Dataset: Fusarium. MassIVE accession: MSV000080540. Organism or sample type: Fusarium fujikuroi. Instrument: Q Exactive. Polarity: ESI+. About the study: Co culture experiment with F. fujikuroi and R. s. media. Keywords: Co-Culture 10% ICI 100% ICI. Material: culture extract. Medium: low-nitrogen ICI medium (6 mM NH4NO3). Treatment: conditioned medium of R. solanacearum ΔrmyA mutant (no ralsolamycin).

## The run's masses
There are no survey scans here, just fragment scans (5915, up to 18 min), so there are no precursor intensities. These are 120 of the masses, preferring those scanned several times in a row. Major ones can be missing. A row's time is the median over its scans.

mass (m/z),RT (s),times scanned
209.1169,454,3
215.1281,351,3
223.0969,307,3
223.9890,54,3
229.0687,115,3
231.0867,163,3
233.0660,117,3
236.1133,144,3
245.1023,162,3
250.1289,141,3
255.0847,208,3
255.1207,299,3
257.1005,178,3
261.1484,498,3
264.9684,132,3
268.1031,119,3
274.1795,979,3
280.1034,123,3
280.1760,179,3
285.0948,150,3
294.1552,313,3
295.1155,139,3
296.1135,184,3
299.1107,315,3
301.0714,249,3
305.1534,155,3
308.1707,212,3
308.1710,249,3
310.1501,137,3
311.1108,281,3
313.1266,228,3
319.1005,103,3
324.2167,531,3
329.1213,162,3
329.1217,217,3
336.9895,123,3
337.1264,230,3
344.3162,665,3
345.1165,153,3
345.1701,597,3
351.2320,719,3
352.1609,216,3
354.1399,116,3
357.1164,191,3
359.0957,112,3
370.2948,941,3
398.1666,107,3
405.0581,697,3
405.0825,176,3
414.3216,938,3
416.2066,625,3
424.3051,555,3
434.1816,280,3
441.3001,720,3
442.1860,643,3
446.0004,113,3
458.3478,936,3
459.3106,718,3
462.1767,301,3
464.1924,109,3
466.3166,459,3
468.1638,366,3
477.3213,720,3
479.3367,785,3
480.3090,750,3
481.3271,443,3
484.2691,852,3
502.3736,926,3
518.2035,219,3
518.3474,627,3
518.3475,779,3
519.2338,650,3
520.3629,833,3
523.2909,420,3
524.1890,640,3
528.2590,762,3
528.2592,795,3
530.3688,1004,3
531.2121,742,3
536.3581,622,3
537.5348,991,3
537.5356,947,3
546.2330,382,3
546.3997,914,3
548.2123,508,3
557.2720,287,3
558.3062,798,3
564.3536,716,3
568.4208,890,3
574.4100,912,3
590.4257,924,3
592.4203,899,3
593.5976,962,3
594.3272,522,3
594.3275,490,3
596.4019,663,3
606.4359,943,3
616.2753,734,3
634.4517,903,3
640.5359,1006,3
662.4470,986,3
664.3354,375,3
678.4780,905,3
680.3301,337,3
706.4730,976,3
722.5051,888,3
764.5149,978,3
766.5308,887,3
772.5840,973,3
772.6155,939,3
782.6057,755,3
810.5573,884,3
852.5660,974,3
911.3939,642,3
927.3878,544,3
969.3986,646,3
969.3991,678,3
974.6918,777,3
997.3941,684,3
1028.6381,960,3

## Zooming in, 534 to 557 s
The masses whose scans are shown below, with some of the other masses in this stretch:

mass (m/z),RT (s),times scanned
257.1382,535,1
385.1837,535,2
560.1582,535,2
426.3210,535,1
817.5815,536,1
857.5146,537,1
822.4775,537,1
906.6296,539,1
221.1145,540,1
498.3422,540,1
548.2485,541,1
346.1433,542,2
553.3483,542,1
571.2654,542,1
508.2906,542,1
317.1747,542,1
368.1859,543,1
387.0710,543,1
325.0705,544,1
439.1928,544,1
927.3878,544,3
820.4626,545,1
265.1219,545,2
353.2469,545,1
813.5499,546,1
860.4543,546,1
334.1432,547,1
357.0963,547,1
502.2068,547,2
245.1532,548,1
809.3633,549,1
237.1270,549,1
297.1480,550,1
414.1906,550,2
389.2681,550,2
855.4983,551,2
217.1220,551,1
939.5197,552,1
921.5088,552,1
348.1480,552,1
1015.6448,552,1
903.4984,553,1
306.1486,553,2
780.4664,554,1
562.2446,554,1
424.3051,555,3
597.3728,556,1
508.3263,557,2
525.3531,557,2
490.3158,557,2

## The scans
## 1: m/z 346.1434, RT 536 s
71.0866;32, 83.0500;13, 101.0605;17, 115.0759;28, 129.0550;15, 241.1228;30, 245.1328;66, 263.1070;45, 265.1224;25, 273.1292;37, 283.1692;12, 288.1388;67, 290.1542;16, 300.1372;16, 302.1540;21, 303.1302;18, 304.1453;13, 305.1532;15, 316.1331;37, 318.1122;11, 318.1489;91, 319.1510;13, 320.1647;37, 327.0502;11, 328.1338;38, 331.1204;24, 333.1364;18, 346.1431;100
The ion is C22H20NO3+. This ion alone may not settle the call. Estimated probability 0.94.
Peak assignments:
- 71.0866 C5H11+
- 83.0500 C5H7O+
- 101.0605 C5H9O2+
- 115.0759 C6H11O2+
- 129.0550 C6H9O3+
- 241.1228 C16H17O2+
- 245.1328 C19H17+
- 263.1070 C18H15O2+ (loss of C4H5NO)
- 265.1224 C18H17O2+ (loss of C4H3NO)
- 273.1292 C20H17O+ (loss of C2H3NO2)
- 288.1388 C20H18NO+ (loss of C2H2O2)
- 290.1542 C20H20NO+ (loss of C2O2)
- 302.1540 C21H20NO+ (loss of CO2)
- 316.1331 C21H18NO2+ (loss of CH2O)
- 318.1122 C20H16NO3+ (loss of C2H4)
- 318.1489 C21H20NO2+ (loss of CO)
- 328.1338 C22H18NO2+ (loss of H2O)
- 331.1204 C21H17NO3+•
- 333.1364 C21H19NO3+•
- 346.1431 precursor

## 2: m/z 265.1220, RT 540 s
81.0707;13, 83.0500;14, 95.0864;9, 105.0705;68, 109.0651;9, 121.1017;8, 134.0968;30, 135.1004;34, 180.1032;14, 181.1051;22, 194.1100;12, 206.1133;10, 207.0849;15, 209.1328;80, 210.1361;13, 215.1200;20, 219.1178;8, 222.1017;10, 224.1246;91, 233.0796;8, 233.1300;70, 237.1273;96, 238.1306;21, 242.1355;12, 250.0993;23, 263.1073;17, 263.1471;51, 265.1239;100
Best ion formula, uncertain: C18H17O2+. Possibly formed in the source.

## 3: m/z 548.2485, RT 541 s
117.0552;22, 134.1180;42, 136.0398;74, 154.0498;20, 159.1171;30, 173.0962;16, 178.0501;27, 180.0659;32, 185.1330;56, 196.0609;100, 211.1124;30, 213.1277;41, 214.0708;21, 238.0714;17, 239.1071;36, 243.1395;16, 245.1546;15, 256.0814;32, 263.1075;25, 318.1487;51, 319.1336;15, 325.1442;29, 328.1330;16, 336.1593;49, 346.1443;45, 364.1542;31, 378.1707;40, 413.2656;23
C28H38NO10+; most likely C28H37NO10 as [M+H]+. No structure assigned. Estimated probability 0.92.
Peak assignments:
- 117.0552 C5H9O3+
- 134.1180 C6H16NO2+
- 136.0398 C7H6NO2+
- 154.0498 C7H8NO3+
- 159.1171 C12H15+
- 173.0962 C12H13O+
- 178.0501 C9H8NO3+
- 180.0659 C9H10NO3+
- 185.1330 C14H17+
- 196.0609 C9H10NO4+
- 211.1124 C15H15O+
- 213.1277 C15H17O+
- 214.0708 C9H12NO5+
- 238.0714 C11H12NO5+
- 239.1071 C16H15O2+
- 243.1395 C16H19O2+
- 245.1546 C16H21O2+
- 256.0814 C11H14NO6+
- 263.1075 C18H15O2+
- 318.1487 C18H22O5+•
- 325.1442 C20H21O4+
- 328.1330 C19H20O5+•
- 336.1593 C21H22NO3+
- 364.1542 C19H24O7+•

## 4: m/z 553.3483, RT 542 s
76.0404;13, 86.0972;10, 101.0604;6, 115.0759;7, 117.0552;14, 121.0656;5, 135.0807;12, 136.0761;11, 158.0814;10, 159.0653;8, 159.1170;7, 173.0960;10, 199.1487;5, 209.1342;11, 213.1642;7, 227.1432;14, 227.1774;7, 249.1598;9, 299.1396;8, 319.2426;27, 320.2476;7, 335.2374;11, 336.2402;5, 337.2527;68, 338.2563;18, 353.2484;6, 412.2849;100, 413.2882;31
Best ion formula, uncertain: C29H49N2O8+. This ion alone may not settle the call. Estimated probability 0.69.
Peak assignments:
- 76.0404 C2H6NO2+
- 86.0972 C5H12N+
- 101.0604 C5H9O2+
- 115.0759 C6H11O2+
- 117.0552 C5H9O3+
- 121.0656 C8H9O+
- 135.0807 C9H11O+
- 136.0761 C8H10NO+
- 158.0814 C7H12NO3+
- 159.0653 C7H11O4+
- 159.1170 C12H15+
- 173.0960 C12H13O+
- 199.1487 C15H19+
- 209.1342 C16H17+
- 213.1642 C16H21+
- 227.1432 C16H19O+
- 249.1598 C14H21N2O2+
- 299.1396 C17H19N2O3+
- 412.2849 C26H38NO3+

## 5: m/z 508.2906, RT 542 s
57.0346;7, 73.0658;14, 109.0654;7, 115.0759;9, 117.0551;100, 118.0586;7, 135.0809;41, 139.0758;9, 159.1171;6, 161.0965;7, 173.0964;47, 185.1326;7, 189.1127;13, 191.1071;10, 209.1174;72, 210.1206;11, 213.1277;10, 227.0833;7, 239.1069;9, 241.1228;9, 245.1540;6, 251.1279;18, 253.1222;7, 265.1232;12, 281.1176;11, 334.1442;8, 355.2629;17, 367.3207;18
C27H42NO8+; most likely C27H38O8 as [M+NH4]+. No structure assigned. Estimated probability 0.98. Class: Benzene and substituted derivatives.
Peak assignments:
- 57.0346 C3H5O+
- 73.0658 C4H9O+
- 109.0654 C7H9O+
- 115.0759 C6H11O2+
- 117.0551 C5H9O3+
- 135.0809 C9H11O+
- 139.0758 C8H11O2+
- 159.1171 C12H15+
- 161.0965 C11H13O+
- 173.0964 C12H13O+
- 185.1326 C14H17+
- 189.1127 C9H17O4+
- 191.1071 C12H15O2+
- 209.1174 C12H17O3+
- 213.1277 C15H17O+
- 239.1069 C16H15O2+
- 241.1228 C16H17O2+
- 245.1540 C16H21O2+
- 251.1279 C14H19O4+
- 253.1222 C17H17O2+
- 265.1232 C18H17O2+
- 355.2629 C24H35O2+

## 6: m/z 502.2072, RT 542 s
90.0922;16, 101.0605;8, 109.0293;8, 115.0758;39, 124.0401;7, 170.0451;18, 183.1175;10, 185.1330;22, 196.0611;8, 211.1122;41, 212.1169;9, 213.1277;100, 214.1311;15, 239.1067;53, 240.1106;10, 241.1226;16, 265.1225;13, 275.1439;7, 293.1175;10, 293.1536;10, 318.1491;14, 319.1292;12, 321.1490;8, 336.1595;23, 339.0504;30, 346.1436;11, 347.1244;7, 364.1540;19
C26H32NO9+; most likely C26H31NO9 as [M+H]+. No structure assigned. Estimated probability 0.93.
Peak assignments:
- 90.0922 C4H12NO+
- 101.0605 C5H9O2+
- 109.0293 C6H5O2+
- 115.0758 C6H11O2+
- 124.0401 C6H6NO2+
- 170.0451 C7H8NO4+
- 183.1175 C14H15+
- 185.1330 C14H17+
- 196.0611 C9H10NO4+
- 211.1122 C15H15O+
- 213.1277 C15H17O+
- 239.1067 C16H15O2+
- 241.1226 C16H17O2+
- 265.1225 C18H17O2+
- 275.1439 C20H19O+
- 293.1175 C19H17O3+
- 293.1536 C20H21O2+
- 318.1491 C21H20NO2+
- 321.1490 C21H21O3+
- 336.1595 C21H22NO3+
- 346.1436 C19H22O6+•
- 364.1540 C19H24O7+•

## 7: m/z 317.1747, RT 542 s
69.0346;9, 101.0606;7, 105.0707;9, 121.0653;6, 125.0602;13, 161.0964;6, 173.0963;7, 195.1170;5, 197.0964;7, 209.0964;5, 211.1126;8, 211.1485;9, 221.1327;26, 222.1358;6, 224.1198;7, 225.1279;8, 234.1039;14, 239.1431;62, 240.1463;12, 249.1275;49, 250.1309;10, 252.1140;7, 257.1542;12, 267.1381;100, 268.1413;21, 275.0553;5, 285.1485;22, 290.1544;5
C19H25O4+; most likely C19H24O4 as [M+H]+. No structure assigned. Estimated probability 0.99.
Peak assignments:
- 69.0346 C4H5O+
- 101.0606 C5H9O2+
- 105.0707 C8H9+
- 121.0653 C8H9O+
- 125.0602 C7H9O2+
- 161.0964 C11H13O+
- 173.0963 C12H13O+
- 195.1170 C15H15+
- 197.0964 C14H13O+
- 211.1126 C15H15O+
- 211.1485 C16H19+
- 221.1327 C17H17+
- 225.1279 C16H17O+ (loss of C3H8O3)
- 234.1039 C17H14O+•
- 239.1431 C17H19O+ (loss of C2H6O3)
- 249.1275 C18H17O+
- 257.1542 C17H21O2+ (loss of C2H4O2)
- 267.1381 C18H19O2+
- 285.1485 C18H21O3+ (loss of CH4O)

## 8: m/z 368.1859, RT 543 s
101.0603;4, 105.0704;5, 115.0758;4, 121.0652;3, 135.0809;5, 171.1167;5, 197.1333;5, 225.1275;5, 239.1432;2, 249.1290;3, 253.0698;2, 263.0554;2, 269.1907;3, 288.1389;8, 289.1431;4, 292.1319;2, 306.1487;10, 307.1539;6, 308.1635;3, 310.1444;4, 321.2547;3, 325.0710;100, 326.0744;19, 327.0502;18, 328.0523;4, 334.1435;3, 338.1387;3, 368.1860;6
Best ion formula, uncertain: C22H26NO4+. A better scan would help confirm this. Much of the strong signal is not assigned to this ion.

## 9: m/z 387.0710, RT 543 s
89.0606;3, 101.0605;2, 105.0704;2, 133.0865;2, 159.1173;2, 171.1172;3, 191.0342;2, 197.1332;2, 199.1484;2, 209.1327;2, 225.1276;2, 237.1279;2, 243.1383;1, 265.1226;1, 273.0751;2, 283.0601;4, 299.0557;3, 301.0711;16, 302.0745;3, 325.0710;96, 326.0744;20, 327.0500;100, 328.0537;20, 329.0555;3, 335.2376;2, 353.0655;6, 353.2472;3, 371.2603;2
C19H15O9+; most likely C19H14O9 as [M+H]+. No structure assigned. Estimated probability 0.98.
Possible structures for C19H14O9 [M+H]+ (probability):
- 0.12 Stictic acid, COc1cc(C)c2c(c1C=O)Oc1c(c(C)c(O)c3c1C(O)OC3=O)OC2=O
- 0.88 none of these
Peak assignments:
- 283.0601 C16H11O5+
- 301.0711 C16H13O6+ (loss of C3H2O3)
- 325.0710 C18H13O6+ (loss of CH2O3)
- 327.0500 C17H11O7+ (loss of C2H4O2)

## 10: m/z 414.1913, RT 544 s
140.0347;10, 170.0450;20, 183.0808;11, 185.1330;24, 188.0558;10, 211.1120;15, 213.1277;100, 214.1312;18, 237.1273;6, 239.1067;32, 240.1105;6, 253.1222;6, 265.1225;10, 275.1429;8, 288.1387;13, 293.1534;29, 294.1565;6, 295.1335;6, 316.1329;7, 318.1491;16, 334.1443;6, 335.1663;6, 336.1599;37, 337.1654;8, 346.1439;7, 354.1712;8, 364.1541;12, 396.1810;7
The ion is C23H28NO6+. Estimated probability 0.97.
Peak assignments:
- 140.0347 C6H6NO3+
- 170.0450 C7H8NO4+
- 183.0808 C13H11O+
- 185.1330 C14H17+
- 188.0558 C7H10NO5+
- 211.1120 C15H15O+
- 213.1277 C15H17O+
- 237.1273 C17H17O+
- 239.1067 C16H15O2+
- 253.1222 C17H17O2+
- 265.1225 C18H17O2+
- 275.1429 C20H19O+
- 288.1387 C20H18NO+
- 293.1534 C20H21O2+
- 295.1335 C19H19O3+
- 318.1491 C21H20NO2+
- 334.1443 C21H20NO3+
- 335.1663 C22H23O3+ (loss of CH5NO3)
- 336.1599 C21H22NO3+ (loss of C2H6O3)
- 346.1439 C22H20NO3+
- 354.1712 C21H24NO4+ (loss of C2H4O2)
- 364.1541 C22H22NO4+
- 396.1810 C23H26NO5+ (loss of H2O)

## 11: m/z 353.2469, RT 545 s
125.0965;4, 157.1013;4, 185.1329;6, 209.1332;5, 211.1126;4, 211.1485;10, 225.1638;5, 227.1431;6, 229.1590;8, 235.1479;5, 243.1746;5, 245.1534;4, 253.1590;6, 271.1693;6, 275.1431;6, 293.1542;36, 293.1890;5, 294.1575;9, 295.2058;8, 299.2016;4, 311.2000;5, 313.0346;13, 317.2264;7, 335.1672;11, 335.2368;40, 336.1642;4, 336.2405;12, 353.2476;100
The ion is C24H33O2+. Possibly formed in the source. Estimated probability 0.99.
Peak assignments:
- 125.0965 C8H13O+
- 157.1013 C12H13+
- 185.1329 C14H17+
- 209.1332 C16H17+
- 211.1126 C15H15O+
- 211.1485 C16H19+
- 225.1638 C17H21+
- 227.1431 C16H19O+
- 229.1590 C16H21O+
- 243.1746 C17H23O+
- 253.1590 C18H21O+
- 271.1693 C18H23O2+ (loss of C6H10)
- 295.2058 C21H27O+ (loss of C3H6O)
- 299.2016 C20H27O2+ (loss of C4H6)
- 317.2264 C24H29+ (loss of 2 H2O)
- 335.2368 C24H31O+ (loss of H2O)
- 353.2476 precursor

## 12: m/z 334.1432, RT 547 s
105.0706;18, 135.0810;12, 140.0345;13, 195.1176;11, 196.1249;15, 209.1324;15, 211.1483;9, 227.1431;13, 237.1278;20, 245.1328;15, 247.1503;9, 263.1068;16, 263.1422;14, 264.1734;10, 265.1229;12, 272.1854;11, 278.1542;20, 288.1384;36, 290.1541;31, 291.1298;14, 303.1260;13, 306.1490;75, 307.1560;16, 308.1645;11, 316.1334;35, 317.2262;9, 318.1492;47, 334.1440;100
The ion is C21H20NO3+. Estimated probability 0.93.
Peak assignments:
- 105.0706 C8H9+
- 135.0810 C9H11O+
- 140.0345 C6H6NO3+
- 195.1176 C15H15+
- 196.1249 C15H16+•
- 209.1324 C16H17+
- 237.1278 C17H17O+ (loss of C4H3NO2)
- 245.1328 C19H17+ (loss of C2H3NO3)
- 263.1068 C18H15O2+ (loss of C3H5NO)
- 265.1229 C18H17O2+ (loss of C3H3NO)
- 278.1542 C19H20NO+ (loss of C2O2)
- 288.1384 C20H18NO+ (loss of CH2O2)
- 290.1541 C20H20NO+ (loss of CO2)
- 303.1260 C20H17NO2+•
- 306.1490 C20H20NO2+ (loss of CO)
- 316.1334 C21H18NO2+ (loss of H2O)
- 334.1440 precursor

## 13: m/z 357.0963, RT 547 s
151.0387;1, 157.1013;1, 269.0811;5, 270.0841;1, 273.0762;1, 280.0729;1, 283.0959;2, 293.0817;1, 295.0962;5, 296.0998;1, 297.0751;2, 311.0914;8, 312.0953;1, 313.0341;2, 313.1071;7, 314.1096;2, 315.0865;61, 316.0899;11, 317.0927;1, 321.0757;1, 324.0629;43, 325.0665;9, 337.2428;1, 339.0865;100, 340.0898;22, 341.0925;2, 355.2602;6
C19H17O7+; most likely C19H16O7 as [M+H]+. No structure assigned. Estimated probability 0.95.
Peak assignments:
- 269.0811 C16H13O4+ (loss of C3H4O3)
- 311.0914 C18H15O5+ (loss of CH2O2)
- 313.1071 C18H17O5+ (loss of CO2)
- 315.0865 C17H15O6+ (loss of C2H2O)
- 324.0629 C18H12O6+•
- 339.0865 C19H15O6+ (loss of H2O)

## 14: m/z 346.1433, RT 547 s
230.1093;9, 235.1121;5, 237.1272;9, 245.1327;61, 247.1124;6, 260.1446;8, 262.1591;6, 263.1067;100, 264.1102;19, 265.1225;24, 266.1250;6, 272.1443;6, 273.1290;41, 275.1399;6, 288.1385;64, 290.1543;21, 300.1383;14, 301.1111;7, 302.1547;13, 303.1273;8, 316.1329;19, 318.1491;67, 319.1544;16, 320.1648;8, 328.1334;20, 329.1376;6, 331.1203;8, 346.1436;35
The ion is C22H20NO3+. This ion alone may not settle the call. Estimated probability 0.92.
Peak assignments:
- 235.1121 C17H15O+
- 245.1327 C19H17+
- 247.1124 C18H15O+ (loss of C4H5NO2)
- 260.1446 C19H18N+ (loss of C3H2O3)
- 262.1591 C19H20N+ (loss of C3O3)
- 263.1067 C18H15O2+ (loss of C4H5NO)
- 265.1225 C18H17O2+ (loss of C4H3NO)
- 272.1443 C20H18N+ (loss of C2H2O3)
- 273.1290 C20H17O+ (loss of C2H3NO2)
- 288.1385 C20H18NO+ (loss of C2H2O2)
- 290.1543 C20H20NO+ (loss of C2O2)
- 300.1383 C21H18NO+ (loss of CH2O2)
- 302.1547 C21H20NO+ (loss of CO2)
- 318.1491 C21H20NO2+ (loss of CO)
- 328.1334 C22H18NO2+ (loss of H2O)
- 346.1436 precursor

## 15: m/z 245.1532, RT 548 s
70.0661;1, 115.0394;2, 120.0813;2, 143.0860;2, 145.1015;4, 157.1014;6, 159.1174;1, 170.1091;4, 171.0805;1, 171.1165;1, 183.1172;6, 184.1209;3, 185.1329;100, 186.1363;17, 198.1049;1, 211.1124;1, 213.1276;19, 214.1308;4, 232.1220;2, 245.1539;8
The ion is C16H21O2+. Possibly formed in the source. Estimated probability 1.00.
Peak assignments:
- 145.1015 C11H13+
- 157.1014 C12H13+ (loss of C4H8O2)
- 183.1172 C14H15+ (loss of C2H6O2)
- 185.1329 C14H17+ (loss of C2H4O2)
- 213.1276 C15H17O+ (loss of CH4O)
- 245.1539 precursor

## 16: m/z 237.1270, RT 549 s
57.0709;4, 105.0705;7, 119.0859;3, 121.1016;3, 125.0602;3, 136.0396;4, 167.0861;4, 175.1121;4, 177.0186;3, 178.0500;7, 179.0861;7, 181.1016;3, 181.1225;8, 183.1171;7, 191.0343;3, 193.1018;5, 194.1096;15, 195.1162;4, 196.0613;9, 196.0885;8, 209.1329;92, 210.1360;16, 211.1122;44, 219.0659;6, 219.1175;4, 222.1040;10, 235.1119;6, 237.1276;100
Best ion formula, uncertain: C17H17O+. Possibly formed in the source. Estimated probability 0.80.
Peak assignments:
- 57.0709 C4H9+
- 105.0705 C8H9+
- 167.0861 C13H11+ (loss of C4H6O)
- 179.0861 C14H11+ (loss of C3H6O)
- 183.1171 C14H15+ (loss of C3H2O)
- 193.1018 C15H13+ (loss of C2H4O)
- 194.1096 C15H14+•
- 209.1329 C16H17+ (loss of CO)
- 211.1122 C15H15O+ (loss of C2H2)
- 219.1175 C17H15+ (loss of H2O)
- 222.1040 C16H14O+•
- 237.1276 precursor

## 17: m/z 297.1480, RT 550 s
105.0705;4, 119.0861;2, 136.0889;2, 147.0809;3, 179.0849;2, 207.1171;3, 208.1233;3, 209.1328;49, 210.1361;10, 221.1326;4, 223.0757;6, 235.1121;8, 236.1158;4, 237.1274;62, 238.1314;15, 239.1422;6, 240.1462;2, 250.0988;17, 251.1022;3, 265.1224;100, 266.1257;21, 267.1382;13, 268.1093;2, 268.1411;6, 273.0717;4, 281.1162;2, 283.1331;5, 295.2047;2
The ion is C19H21O3+. Estimated probability 0.95.
Peak assignments:
- 105.0705 C8H9+
- 209.1328 C16H17+ (loss of C3H4O3)
- 223.0757 C15H11O2+ (loss of C4H10O)
- 235.1121 C17H15O+ (loss of C2H6O2)
- 237.1274 C17H17O+ (loss of C2H4O2)
- 250.0988 C17H14O2+•
- 265.1224 C18H17O2+ (loss of CH4O)
- 267.1382 C18H19O2+ (loss of CH2O)
- 283.1331 C18H19O3+ (loss of CH2)

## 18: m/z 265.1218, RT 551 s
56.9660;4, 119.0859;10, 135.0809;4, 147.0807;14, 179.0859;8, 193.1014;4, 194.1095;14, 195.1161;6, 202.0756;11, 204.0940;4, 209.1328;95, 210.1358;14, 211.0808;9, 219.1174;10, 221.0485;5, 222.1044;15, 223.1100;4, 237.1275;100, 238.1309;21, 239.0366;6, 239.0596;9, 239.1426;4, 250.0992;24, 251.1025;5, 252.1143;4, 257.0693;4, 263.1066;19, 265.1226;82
The ion is C18H17O2+. Possibly formed in the source. Estimated probability 0.98.
Peak assignments:
- 119.0859 C9H11+
- 135.0809 C9H11O+
- 147.0807 C10H11O+
- 179.0859 C14H11+ (loss of C4H6O2)
- 194.1095 C15H14+•
- 209.1328 C16H17+ (loss of C2O2)
- 219.1174 C17H15+ (loss of CH2O2)
- 222.1044 C16H14O+•
- 237.1275 C17H17O+ (loss of CO)
- 250.0992 C17H14O2+•
- 265.1226 precursor

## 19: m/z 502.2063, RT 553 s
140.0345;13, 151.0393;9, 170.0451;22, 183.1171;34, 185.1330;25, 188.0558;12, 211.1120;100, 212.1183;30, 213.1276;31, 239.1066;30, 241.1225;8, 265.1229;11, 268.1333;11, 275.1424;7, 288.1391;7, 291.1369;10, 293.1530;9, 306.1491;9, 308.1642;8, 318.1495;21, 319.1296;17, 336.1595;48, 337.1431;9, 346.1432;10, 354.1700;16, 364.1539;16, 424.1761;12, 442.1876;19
C26H32NO9+; most likely C26H31NO9 as [M+H]+. No structure assigned. Estimated probability 0.95.
Peak assignments:
- 140.0345 C6H6NO3+
- 151.0393 C8H7O3+
- 170.0451 C7H8NO4+
- 183.1171 C14H15+
- 185.1330 C14H17+
- 188.0558 C7H10NO5+
- 211.1120 C15H15O+
- 213.1276 C15H17O+
- 239.1066 C16H15O2+
- 241.1225 C16H17O2+
- 265.1229 C18H17O2+
- 268.1333 C17H18NO2+
- 288.1391 C20H18NO+
- 306.1491 C20H20NO2+
- 318.1495 C21H20NO2+
- 336.1595 C21H22NO3+
- 346.1432 C19H22O6+•
- 354.1700 C21H24NO4+
- 364.1539 C19H24O7+•
- 424.1761 C24H26NO6+ (loss of C2H6O3)
- 442.1876 C24H28NO7+ (loss of C2H4O2)

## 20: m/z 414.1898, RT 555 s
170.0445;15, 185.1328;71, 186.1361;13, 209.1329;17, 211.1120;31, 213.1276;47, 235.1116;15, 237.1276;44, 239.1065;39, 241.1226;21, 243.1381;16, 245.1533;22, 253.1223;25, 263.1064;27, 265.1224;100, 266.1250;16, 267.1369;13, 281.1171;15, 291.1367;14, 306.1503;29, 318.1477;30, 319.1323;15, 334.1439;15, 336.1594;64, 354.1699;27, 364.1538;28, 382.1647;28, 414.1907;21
The ion is C23H28NO6+. Estimated probability 1.00.
Possible structures for C23H29NO7 [M+H-H2O]+ (probability):
- 0.10 Fusarin F, CC=C(C=C(C)C=C(C)C=CC=C(C)C(=O)C1(O)C(=O)NC2(CCO)OC21)C(=O)OC
- 0.90 none of these
Peak assignments:
- 170.0445 C7H8NO4+
- 185.1328 C14H17+
- 209.1329 C16H17+
- 211.1120 C15H15O+
- 213.1276 C15H17O+
- 235.1116 C17H15O+
- 237.1276 C17H17O+
- 239.1065 C16H15O2+
- 241.1226 C16H17O2+
- 243.1381 C16H19O2+
- 253.1223 C17H17O2+
- 265.1224 C18H17O2+
- 281.1171 C18H17O3+
- 306.1503 C20H20NO2+
- 318.1477 C18H22O5+•
- 334.1439 C21H20NO3+
- 336.1594 C21H22NO3+ (loss of C2H6O3)
- 354.1699 C21H24NO4+ (loss of C2H4O2)
- 382.1647 C22H24NO5+ (loss of CH4O)
- 414.1907 precursor

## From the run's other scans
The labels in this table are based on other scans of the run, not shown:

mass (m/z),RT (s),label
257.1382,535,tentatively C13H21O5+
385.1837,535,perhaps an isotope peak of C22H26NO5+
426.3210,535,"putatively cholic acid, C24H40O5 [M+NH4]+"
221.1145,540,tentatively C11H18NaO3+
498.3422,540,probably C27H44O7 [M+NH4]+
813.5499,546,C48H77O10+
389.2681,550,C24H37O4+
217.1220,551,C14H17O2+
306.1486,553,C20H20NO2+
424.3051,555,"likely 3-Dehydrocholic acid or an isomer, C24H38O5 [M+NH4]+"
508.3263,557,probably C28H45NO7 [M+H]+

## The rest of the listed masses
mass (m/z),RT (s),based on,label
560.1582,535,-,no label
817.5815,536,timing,probably [2M+H]+ of the molecule that gives 426.3210 (putatively cholic acid)
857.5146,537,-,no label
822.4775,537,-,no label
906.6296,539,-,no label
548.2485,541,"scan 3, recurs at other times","probably C28H37NO10 [M+H]+ (perhaps background, or a peak's tail)"
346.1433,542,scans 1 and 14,probably C22H20NO3+
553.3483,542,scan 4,tentatively C29H49N2O8+
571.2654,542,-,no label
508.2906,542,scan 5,probably C27H38O8 [M+NH4]+
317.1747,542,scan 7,probably C19H24O4 [M+H]+
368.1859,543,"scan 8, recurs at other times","tentatively C22H26NO4+ (the spectrum may be mixed) (perhaps background, or a peak's tail)"
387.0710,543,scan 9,probably C19H14O9 [M+H]+
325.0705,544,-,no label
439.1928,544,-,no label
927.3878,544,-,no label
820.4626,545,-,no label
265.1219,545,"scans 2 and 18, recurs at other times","tentatively C18H17O2+ (perhaps background, or a peak's tail)"
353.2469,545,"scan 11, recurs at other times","C24H33O2+ (perhaps background, or a peak's tail)"
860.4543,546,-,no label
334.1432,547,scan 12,C21H20NO3+
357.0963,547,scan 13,probably C19H16O7 [M+H]+
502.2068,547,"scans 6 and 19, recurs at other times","probably C26H31NO9 [M+H]+ (perhaps background, or a peak's tail)"
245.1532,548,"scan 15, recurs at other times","C16H21O2+ (perhaps background, or a peak's tail)"
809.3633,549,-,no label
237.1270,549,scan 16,tentatively C17H17O+
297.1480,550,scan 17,C19H21O3+
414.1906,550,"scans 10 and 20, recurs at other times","C23H28NO6+ (perhaps background, or a peak's tail)"
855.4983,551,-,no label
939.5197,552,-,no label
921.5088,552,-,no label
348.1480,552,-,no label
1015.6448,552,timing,probably [2M+H]+ of the molecule that gives 508.3263 (C28H45NO7)
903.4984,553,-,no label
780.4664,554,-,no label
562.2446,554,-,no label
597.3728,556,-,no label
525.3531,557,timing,probably [M+NH4]+ of the molecule that gives 508.3263 (C28H45NO7)
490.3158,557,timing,probably [M+H-H2O]+ of the molecule that gives 508.3263 (C28H45NO7)

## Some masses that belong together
- At 535 s, 2 masses probably come from one molecule, putatively cholic acid (C24H40O5): 426.3210 [M+NH4]+ and 817.5815 [2M+H]+.
- At 557 s, 4 masses probably come from one molecule, C28H45NO7: 508.3263 [M+H]+, 525.3531 [M+NH4]+, 490.3158 [M+H-H2O]+ and 1015.6448 [2M+H]+.